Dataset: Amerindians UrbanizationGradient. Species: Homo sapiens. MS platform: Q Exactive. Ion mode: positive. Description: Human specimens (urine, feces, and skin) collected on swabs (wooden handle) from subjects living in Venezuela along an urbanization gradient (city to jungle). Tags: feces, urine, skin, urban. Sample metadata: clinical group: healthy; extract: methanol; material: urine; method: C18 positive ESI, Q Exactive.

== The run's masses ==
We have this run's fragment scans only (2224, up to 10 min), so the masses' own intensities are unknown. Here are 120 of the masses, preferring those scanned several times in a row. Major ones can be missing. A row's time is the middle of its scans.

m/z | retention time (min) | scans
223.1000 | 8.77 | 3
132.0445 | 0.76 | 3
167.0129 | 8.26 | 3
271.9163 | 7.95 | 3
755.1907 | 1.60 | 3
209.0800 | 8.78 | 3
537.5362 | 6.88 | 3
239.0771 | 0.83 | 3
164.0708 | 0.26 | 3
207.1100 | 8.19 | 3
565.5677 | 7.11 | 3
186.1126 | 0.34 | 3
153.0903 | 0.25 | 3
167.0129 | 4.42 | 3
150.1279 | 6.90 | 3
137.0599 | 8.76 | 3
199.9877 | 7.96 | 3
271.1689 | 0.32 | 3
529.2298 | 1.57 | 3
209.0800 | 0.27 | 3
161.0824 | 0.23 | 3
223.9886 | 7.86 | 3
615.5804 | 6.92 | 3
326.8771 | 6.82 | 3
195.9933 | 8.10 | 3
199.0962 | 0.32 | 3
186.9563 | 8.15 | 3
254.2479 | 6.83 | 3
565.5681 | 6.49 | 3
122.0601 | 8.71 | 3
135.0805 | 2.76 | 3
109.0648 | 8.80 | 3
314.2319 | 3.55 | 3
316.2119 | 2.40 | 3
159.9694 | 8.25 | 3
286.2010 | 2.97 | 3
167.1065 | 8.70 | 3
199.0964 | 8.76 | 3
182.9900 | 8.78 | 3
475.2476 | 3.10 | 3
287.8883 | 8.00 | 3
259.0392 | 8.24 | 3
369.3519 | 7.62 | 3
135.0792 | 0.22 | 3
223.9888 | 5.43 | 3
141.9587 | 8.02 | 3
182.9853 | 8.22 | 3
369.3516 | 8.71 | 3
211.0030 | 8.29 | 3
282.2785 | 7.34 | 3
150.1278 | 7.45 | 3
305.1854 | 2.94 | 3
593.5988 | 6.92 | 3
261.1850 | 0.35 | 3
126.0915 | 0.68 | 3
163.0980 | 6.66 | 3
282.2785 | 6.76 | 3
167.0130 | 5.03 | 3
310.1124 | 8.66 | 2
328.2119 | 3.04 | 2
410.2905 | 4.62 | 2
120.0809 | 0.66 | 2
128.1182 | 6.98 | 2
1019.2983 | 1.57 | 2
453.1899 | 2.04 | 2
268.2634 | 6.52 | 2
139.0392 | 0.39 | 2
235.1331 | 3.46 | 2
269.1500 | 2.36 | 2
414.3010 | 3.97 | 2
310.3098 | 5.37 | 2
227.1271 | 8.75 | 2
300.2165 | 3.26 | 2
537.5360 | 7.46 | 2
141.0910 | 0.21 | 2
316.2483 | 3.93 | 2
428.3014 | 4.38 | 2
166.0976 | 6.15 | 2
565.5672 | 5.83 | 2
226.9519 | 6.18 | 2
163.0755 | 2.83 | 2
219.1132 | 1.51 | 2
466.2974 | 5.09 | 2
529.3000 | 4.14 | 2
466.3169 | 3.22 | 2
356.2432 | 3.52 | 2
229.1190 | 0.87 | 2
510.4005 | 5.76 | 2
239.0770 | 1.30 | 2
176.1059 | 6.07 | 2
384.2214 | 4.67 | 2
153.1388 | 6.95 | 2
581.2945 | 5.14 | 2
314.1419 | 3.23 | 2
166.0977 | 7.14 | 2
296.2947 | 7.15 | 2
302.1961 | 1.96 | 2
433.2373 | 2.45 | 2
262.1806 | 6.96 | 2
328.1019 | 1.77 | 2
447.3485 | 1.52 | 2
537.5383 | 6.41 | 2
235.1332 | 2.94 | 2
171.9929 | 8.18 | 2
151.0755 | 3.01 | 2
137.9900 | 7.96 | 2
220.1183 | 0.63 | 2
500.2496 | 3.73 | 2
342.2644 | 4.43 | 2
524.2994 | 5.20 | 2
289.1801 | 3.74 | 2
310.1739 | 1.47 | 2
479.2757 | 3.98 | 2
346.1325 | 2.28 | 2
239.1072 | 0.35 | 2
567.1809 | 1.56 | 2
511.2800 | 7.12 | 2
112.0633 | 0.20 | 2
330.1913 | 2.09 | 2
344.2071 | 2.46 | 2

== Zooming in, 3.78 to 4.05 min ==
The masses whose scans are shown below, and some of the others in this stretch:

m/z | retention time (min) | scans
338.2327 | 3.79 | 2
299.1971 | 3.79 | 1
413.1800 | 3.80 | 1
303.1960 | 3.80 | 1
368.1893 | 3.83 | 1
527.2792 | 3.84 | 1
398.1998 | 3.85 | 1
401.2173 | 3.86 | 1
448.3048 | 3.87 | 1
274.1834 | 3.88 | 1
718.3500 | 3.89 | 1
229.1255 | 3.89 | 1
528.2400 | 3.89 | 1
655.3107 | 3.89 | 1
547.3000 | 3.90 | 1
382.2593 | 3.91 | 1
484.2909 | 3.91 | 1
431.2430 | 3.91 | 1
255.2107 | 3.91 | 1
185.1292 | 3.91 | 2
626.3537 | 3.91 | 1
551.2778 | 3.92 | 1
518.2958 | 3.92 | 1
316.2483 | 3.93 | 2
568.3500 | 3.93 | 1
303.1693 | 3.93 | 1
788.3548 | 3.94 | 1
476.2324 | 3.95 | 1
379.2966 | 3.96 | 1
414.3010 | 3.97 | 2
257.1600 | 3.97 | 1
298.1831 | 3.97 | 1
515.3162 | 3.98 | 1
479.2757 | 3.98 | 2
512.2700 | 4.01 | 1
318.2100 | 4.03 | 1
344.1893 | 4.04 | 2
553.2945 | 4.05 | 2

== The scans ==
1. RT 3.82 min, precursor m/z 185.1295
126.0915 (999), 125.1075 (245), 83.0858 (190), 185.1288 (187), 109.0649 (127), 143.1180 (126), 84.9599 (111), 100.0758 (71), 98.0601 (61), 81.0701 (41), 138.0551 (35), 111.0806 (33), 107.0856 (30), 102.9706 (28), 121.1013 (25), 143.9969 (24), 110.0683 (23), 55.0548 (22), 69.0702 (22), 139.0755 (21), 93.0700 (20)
C9H17N2O2+; most likely C9H16N2O2 as [M+H]+. No structure assigned.
Possible structures for C9H16N2O2 [M+H]+ (probability): N-[3-(2-oxopyrrolidin-1-yl)propyl]acetamide, CC(=O)NCCCN1CCCC1=O: 35%; something else: 65%
Annotated peaks: 81.0701 C6H9+; 83.0858 C6H11+; 98.0601 C5H8NO+ (loss of C4H9NO); 100.0758 C5H10NO+ (loss of C4H7NO); 109.0649 C7H9O+ (loss of C2H8N2O); 125.1075 C7H13N2+ (loss of C2H4O2); 126.0915 C7H12NO+ (loss of C2H5NO); 143.1180 C7H15N2O+ (loss of C2H2O); 185.1288 C9H17N2O2+ precursor

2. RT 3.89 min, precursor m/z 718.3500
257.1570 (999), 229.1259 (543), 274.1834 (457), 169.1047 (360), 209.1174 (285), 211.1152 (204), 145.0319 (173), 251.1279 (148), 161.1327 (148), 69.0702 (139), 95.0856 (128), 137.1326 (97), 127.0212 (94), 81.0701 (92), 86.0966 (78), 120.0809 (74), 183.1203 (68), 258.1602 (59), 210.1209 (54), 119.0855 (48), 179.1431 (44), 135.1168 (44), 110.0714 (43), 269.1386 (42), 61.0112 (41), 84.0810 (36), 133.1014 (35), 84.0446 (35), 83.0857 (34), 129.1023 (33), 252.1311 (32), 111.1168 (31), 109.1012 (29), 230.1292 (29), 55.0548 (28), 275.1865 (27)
Small ions: 161.1327 C12H17+, 137.1326 C10H17+, 120.0809 C8H10N+, 95.0856 C7H11+, 86.0966 C5H12N+, 81.0701 C6H9+, 69.0702 C5H9+.

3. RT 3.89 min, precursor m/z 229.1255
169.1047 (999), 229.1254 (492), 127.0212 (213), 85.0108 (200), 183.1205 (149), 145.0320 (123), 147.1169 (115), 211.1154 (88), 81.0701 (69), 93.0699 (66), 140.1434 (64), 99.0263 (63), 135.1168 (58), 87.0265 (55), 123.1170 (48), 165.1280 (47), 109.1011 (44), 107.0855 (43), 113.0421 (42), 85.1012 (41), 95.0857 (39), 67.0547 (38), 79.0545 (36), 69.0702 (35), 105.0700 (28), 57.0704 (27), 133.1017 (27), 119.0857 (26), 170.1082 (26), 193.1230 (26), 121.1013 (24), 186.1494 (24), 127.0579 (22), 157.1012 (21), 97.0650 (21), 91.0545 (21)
Tentative composition C12H21O2S+.
Annotated peaks: 81.0701 C6H9+; 85.0108 C4H5S+; 85.1012 C6H13+; 87.0265 C4H7S+; 93.0699 C7H9+; 99.0263 C5H7S+; 107.0855 C8H11+; 109.1011 C8H13+; 113.0421 C6H9S+; 123.1170 C9H15+; 127.0212 C6H7OS+; 135.1168 C10H15+ (loss of C2H6O2S); 145.0320 C6H9O2S+ (loss of C6H12); 147.1169 C11H15+; 165.1280 C11H17O+ (loss of CH4OS); 169.1047 C10H17S+ (loss of C2H4O2); 183.1205 C11H19S+ (loss of CH2O2); 211.1154 C12H19OS+ (loss of H2O); 229.1254 C12H21O2S+ precursor

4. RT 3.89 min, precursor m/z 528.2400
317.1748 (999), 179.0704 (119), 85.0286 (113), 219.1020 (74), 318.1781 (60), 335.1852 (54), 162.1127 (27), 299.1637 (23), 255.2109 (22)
Ranked ion formulas (unconfirmed): C20H38N3O13+, score 0.59. If C20H38N3O13+: peaks explained: 335.1852 C19H27O5+, 317.1748 C19H25O4+, 219.1020 C13H15O3+, 179.0704 C10H11O3+, 85.0286 C4H5O2+.

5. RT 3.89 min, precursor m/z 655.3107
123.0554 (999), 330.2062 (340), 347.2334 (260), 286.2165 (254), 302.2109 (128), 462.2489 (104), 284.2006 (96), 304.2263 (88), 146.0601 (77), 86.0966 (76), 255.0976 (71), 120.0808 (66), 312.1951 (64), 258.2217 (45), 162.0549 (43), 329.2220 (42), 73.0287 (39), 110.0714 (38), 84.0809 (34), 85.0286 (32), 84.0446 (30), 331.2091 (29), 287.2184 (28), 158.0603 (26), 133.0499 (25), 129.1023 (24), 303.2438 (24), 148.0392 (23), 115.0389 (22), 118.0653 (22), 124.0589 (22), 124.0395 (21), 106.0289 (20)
Small ions: 123.0554 C6H7N2O+, 120.0808 C8H10N+, 86.0966 C5H12N+.

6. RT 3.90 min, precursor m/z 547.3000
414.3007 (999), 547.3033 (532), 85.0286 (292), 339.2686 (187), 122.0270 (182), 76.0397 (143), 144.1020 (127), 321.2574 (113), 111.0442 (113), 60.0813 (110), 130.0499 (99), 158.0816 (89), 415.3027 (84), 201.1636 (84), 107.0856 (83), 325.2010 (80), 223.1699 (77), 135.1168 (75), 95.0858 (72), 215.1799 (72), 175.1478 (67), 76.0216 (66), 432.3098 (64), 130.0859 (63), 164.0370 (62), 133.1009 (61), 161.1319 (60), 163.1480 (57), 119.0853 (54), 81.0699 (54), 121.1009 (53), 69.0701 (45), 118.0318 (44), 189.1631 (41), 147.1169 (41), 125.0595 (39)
Small ions: 163.1480 C12H19+, 158.0816 C7H12NO3+, 144.1020 C7H14NO2+, 135.1168 C10H15+, 133.1009 C10H13+, 130.0499 C5H8NO3+, 121.1009 C9H13+, 119.0853 C9H11+, 111.0442 C6H7O2+, 107.0856 C8H11+, 95.0858 C7H11+, 85.0286 C4H5O2+, 81.0699 C6H9+, 76.0397 C2H6NO2+, 60.0813 C3H10N+. Ranked ion formulas (unconfirmed): C27H44N2NaO8+, score 0.09.

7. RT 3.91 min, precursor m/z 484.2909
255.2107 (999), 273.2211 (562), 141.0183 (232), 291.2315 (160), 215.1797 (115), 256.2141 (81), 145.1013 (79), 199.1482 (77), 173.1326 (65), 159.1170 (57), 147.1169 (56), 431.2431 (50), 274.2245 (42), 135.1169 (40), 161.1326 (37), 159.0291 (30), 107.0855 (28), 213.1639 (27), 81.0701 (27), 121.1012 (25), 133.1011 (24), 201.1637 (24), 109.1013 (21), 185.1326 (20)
Likely Androsterone glucuronide, CC12CCC3C(CCC4CC(OC5OC(C(=O)O)C(O)C(O)C5O)CCC43C)C1CCC2=O or a close isomer (C25H38O8, [M+NH4]+). Likely class: Steroids and steroid derivatives.
Annotated peaks: 135.1169 C10H15+; 141.0183 C6H5O4+; 145.1013 C11H13+; 147.1169 C11H15+; 159.1170 C12H15+; 173.1326 C13H17+; 199.1482 C15H19+; 215.1797 C16H23+; 255.2107 C19H27+; 273.2211 C19H29O+; 291.2315 C19H31O2+; 431.2431 C25H35O6+ (loss of 2 H2O + NH3)

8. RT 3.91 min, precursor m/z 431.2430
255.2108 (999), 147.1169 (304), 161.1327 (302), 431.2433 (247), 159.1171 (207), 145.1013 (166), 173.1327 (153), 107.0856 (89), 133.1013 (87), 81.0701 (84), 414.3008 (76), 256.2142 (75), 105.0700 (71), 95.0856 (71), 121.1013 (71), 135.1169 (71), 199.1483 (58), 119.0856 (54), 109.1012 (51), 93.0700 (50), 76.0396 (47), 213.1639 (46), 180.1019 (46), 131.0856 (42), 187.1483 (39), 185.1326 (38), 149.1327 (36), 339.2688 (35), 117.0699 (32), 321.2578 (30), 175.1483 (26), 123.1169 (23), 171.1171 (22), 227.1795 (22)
Appears at about the same time as scan 7, and together they fit one molecule, C25H38O8, as [M+NH4]+ there and [M+H-2H2O]+ here. Likely Androsterone glucuronide, CC12CCC3C(CCC4CC(OC5OC(C(=O)O)C(O)C(O)C5O)CCC43C)C1CCC2=O or a close isomer (C25H38O8, [M+H-2H2O]+). Likely class: Steroids and steroid derivatives.
Annotated peaks: 81.0701 C6H9+; 93.0700 C7H9+; 95.0856 C7H11+; 105.0700 C8H9+; 107.0856 C8H11+; 109.1012 C8H13+; 119.0856 C9H11+; 121.1013 C9H13+; 131.0856 C10H11+; 133.1013 C10H13+; 135.1169 C10H15+; 145.1013 C11H13+; 147.1169 C11H15+; 159.1171 C12H15+; 161.1327 C12H17+; 173.1327 C13H17+; 199.1483 C15H19+; 213.1639 C16H21+; 255.2108 C19H27+; 431.2433 C25H35O6+ precursor

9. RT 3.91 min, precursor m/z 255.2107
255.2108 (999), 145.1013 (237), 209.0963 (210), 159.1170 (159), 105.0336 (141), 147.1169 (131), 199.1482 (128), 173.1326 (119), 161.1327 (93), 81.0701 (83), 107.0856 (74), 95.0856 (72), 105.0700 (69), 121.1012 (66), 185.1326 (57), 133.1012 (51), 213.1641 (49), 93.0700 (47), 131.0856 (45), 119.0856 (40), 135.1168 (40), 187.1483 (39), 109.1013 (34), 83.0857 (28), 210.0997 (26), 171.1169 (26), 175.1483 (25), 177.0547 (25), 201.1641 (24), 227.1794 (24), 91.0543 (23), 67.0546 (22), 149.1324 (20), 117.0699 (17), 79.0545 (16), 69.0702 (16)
Tentative composition C19H27+.
Possible structures for C19H30O2 [M+H-2H2O]+ (probability): CC12C=CCC1C1C(O)CC3CC(O)CCC3(C)C1CC2: 8%; CC12CCC3C(CCC4CC(O)CCC43C)C1C=CC2O (in silico): 3%; something else: 89%
Annotated peaks: 67.0546 C5H7+; 69.0702 C5H9+; 79.0545 C6H7+; 81.0701 C6H9+; 83.0857 C6H11+; 91.0543 C7H7+; 93.0700 C7H9+; 95.0856 C7H11+; 105.0700 C8H9+; 107.0856 C8H11+; 109.1013 C8H13+; 117.0699 C9H9+; 119.0856 C9H11+; 121.1012 C9H13+; 131.0856 C10H11+; 133.1012 C10H13+; 135.1168 C10H15+; 145.1013 C11H13+; 147.1169 C11H15+; 149.1324 C11H17+; 159.1170 C12H15+ (loss of C7H12); 161.1327 C12H17+ (loss of C7H10); 171.1169 C13H15+ (loss of C6H12); 173.1326 C13H17+ (loss of C6H10); 175.1483 C13H19+ (loss of C6H8); 185.1326 C14H17+ (loss of C5H10); 187.1483 C14H19+ (loss of C5H8); 199.1482 C15H19+ (loss of C4H8); 201.1641 C15H21+ (loss of C4H6); 213.1641 C16H21+ (loss of C3H6); 227.1794 C17H23+ (loss of C2H4); 255.2108 C19H27+ precursor

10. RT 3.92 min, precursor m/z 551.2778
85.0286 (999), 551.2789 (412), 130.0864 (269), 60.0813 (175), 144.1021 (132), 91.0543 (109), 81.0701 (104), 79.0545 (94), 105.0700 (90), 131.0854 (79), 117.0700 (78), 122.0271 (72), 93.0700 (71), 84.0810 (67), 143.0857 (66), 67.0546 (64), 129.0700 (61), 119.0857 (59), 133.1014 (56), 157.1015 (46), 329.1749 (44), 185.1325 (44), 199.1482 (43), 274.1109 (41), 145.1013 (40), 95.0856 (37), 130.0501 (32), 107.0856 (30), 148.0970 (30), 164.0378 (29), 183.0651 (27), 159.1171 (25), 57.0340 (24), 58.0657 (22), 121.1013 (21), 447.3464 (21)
Small ions: 144.1021 C7H14NO2+, 143.0857 C11H11+, 133.1014 C10H13+, 131.0854 C10H11+, 130.0864 C6H12NO2+, 129.0700 C10H9+, 119.0857 C9H11+, 117.0700 C9H9+, 105.0700 C8H9+, 93.0700 C7H9+, 91.0543 C7H7+, 85.0286 C4H5O2+, 84.0810 C5H10N+, 81.0701 C6H9+, 79.0545 C6H7+, 67.0546 C5H7+, 60.0813 C3H10N+. Ranked ion formulas (unconfirmed): C28H43N2O7S+, score 0.24.

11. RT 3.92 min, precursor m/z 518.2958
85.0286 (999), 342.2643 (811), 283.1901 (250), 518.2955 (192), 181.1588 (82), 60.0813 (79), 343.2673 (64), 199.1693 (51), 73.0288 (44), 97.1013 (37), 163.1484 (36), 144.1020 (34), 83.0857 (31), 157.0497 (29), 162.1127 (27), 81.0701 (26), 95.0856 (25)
Losses from the precursor: C6H8O6 to 342.2643. Ranked ion formulas (unconfirmed): C25H44NO10+, score 0.78. If C25H44NO10+: assigned product ions: 342.2643 C19H36NO4+, 283.1901 C16H27O4+, 199.1693 C12H23O2+, 181.1588 C12H21O+, 85.0286 C4H5O2+, 73.0288 C3H5O2+.

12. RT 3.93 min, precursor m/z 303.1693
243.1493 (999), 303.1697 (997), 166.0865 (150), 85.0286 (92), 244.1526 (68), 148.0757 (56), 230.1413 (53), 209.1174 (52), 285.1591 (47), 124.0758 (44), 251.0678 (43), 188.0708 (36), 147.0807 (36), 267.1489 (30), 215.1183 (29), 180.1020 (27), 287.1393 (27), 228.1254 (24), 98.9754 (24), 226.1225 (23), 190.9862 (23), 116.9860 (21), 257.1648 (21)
[M+H]+ of C17H22N2O3; a weak lead is CCC1=C(C)C(=O)NC1=Cc1[nH]c(C)c(CCC(=O)O)c1C or something close to it. Likely class: Tetrapyrroles and derivatives.
Possible structures for C17H22N2O3 [M+H]+ (probability): CCC1=C(C)C(=O)NC1=Cc1[nH]c(C)c(CCC(=O)O)c1C: 29%; CCC1=C(CC)C(=Cc2[nH]cc(CCC(=O)O)c2C)NC1=O: 5%; CCC1=C(C)C(=O)NC1=Cc1cc(C)c(CCCC(=O)O)[nH]1: 4%; something else: 62%
Annotated peaks: 85.0286 C4H5O2+; 124.0758 C7H10NO+; 148.0757 C9H10NO+; 166.0865 C9H12NO2+; 209.1174 C12H17O3+ (loss of C5H6N2); 243.1493 C15H19N2O+ (loss of C2H4O2); 285.1591 C17H21N2O2+ (loss of H2O); 303.1697 C17H23N2O3+ precursor

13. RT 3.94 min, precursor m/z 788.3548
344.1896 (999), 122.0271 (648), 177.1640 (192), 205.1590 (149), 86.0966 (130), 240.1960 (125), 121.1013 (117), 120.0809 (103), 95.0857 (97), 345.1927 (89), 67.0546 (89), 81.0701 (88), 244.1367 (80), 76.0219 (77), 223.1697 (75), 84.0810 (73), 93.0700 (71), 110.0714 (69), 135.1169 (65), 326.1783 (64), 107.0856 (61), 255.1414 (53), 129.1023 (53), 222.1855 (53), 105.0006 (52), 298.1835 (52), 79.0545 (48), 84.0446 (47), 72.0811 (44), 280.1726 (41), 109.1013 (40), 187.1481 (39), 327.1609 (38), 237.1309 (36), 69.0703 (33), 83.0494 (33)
Small ions: 135.1169 C10H15+, 129.1023 C6H13N2O+, 121.1013 C9H13+, 120.0809 C8H10N+, 110.0714 C5H8N3+, 107.0856 C8H11+, 95.0857 C7H11+, 93.0700 C7H9+, 86.0966 C5H12N+, 84.0810 C5H10N+, 81.0701 C6H9+, 67.0546 C5H7+.

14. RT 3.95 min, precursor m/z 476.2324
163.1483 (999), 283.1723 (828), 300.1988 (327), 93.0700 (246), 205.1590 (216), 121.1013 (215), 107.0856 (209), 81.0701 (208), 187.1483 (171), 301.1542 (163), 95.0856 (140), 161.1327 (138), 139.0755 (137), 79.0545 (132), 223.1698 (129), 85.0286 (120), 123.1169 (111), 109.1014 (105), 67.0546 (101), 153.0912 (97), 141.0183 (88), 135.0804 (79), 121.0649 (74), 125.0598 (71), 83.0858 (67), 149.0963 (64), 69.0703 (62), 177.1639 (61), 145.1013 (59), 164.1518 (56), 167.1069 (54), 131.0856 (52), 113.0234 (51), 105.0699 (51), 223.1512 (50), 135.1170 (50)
Small ions: 163.1483 C12H19+, 161.1327 C12H17+, 149.0963 C10H13O+, 145.1013 C11H13+, 131.0856 C10H11+, 125.0598 C7H9O2+, 123.1169 C9H15+, 121.1013 C9H13+, 121.0649 C8H9O+, 113.0234 C5H5O3+, 109.1014 C8H13+, 107.0856 C8H11+, 105.0699 C8H9+, 95.0856 C7H11+, 93.0700 C7H9+, 85.0286 C4H5O2+, 83.0858 C6H11+, 81.0701 C6H9+, 79.0545 C6H7+, 69.0703 C5H9+, 67.0546 C5H7+.

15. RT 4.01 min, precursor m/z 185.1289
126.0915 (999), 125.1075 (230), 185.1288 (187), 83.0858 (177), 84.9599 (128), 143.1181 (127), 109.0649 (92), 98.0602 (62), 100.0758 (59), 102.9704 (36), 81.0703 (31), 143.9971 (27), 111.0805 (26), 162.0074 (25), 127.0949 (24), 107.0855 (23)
C9H17N2O2+; most likely C9H16N2O2 as [M+H]+. No structure assigned.
Possible structures for C9H16N2O2 [M+H]+ (probability): N-[3-(2-oxopyrrolidin-1-yl)propyl]acetamide, CC(=O)NCCCN1CCCC1=O: 35%; something else: 65%
Annotated peaks: 83.0858 C6H11+; 98.0602 C5H8NO+ (loss of C4H9NO); 100.0758 C5H10NO+ (loss of C4H7NO); 109.0649 C7H9O+ (loss of C2H8N2O); 125.1075 C7H13N2+ (loss of C2H4O2); 126.0915 C7H12NO+ (loss of C2H5NO); 143.1181 C7H15N2O+ (loss of C2H2O); 185.1288 C9H17N2O2+ precursor

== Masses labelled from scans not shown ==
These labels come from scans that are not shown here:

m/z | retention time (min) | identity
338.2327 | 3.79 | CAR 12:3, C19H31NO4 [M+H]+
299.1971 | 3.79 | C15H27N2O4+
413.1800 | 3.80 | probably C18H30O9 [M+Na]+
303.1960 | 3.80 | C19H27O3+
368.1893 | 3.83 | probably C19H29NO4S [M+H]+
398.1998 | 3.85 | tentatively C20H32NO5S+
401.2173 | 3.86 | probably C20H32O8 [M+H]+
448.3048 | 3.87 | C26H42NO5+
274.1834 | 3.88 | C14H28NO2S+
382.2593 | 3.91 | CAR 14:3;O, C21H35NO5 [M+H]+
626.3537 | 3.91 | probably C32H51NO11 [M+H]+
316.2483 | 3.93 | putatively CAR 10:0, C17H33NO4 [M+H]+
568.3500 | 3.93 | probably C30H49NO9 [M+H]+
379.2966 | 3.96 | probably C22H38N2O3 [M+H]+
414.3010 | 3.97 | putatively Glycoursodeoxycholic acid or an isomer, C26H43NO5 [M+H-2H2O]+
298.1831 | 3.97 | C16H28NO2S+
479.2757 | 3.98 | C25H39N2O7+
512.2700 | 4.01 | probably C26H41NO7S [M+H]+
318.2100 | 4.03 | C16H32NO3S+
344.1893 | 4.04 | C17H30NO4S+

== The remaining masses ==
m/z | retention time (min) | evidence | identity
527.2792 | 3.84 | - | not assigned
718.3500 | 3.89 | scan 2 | not assigned
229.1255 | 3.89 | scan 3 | tentatively C12H21O2S+
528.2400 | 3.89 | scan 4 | not assigned
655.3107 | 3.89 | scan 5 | not assigned
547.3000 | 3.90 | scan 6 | not assigned
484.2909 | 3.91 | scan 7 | likely Androsterone glucuronide or an isomer, C25H38O8 [M+NH4]+
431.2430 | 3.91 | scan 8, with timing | probably [M+H-2H2O]+ of the molecule that gives 484.2909 (likely Androsterone glucuronide or an isomer)
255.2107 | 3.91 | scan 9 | tentatively C19H27+
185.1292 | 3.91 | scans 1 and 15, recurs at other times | probably C9H16N2O2 [M+H]+ (perhaps background, or a peak's tail)
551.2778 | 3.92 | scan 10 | not assigned
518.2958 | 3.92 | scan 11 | not assigned
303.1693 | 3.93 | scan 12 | tentatively CCC1=C(C)C(=O)NC1=Cc1[nH]c(C)c(CCC(=O)O)c1C or an isomer, C17H22N2O3 [M+H]+
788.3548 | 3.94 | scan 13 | not assigned
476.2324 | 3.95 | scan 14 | not assigned
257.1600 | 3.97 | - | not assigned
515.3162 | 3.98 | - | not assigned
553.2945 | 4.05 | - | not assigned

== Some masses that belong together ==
- At 3.91 min, 2 masses probably come from one molecule, likely Androsterone glucuronide or an isomer (C25H38O8): 484.2909 [M+NH4]+ and 431.2430 [M+H-2H2O]+.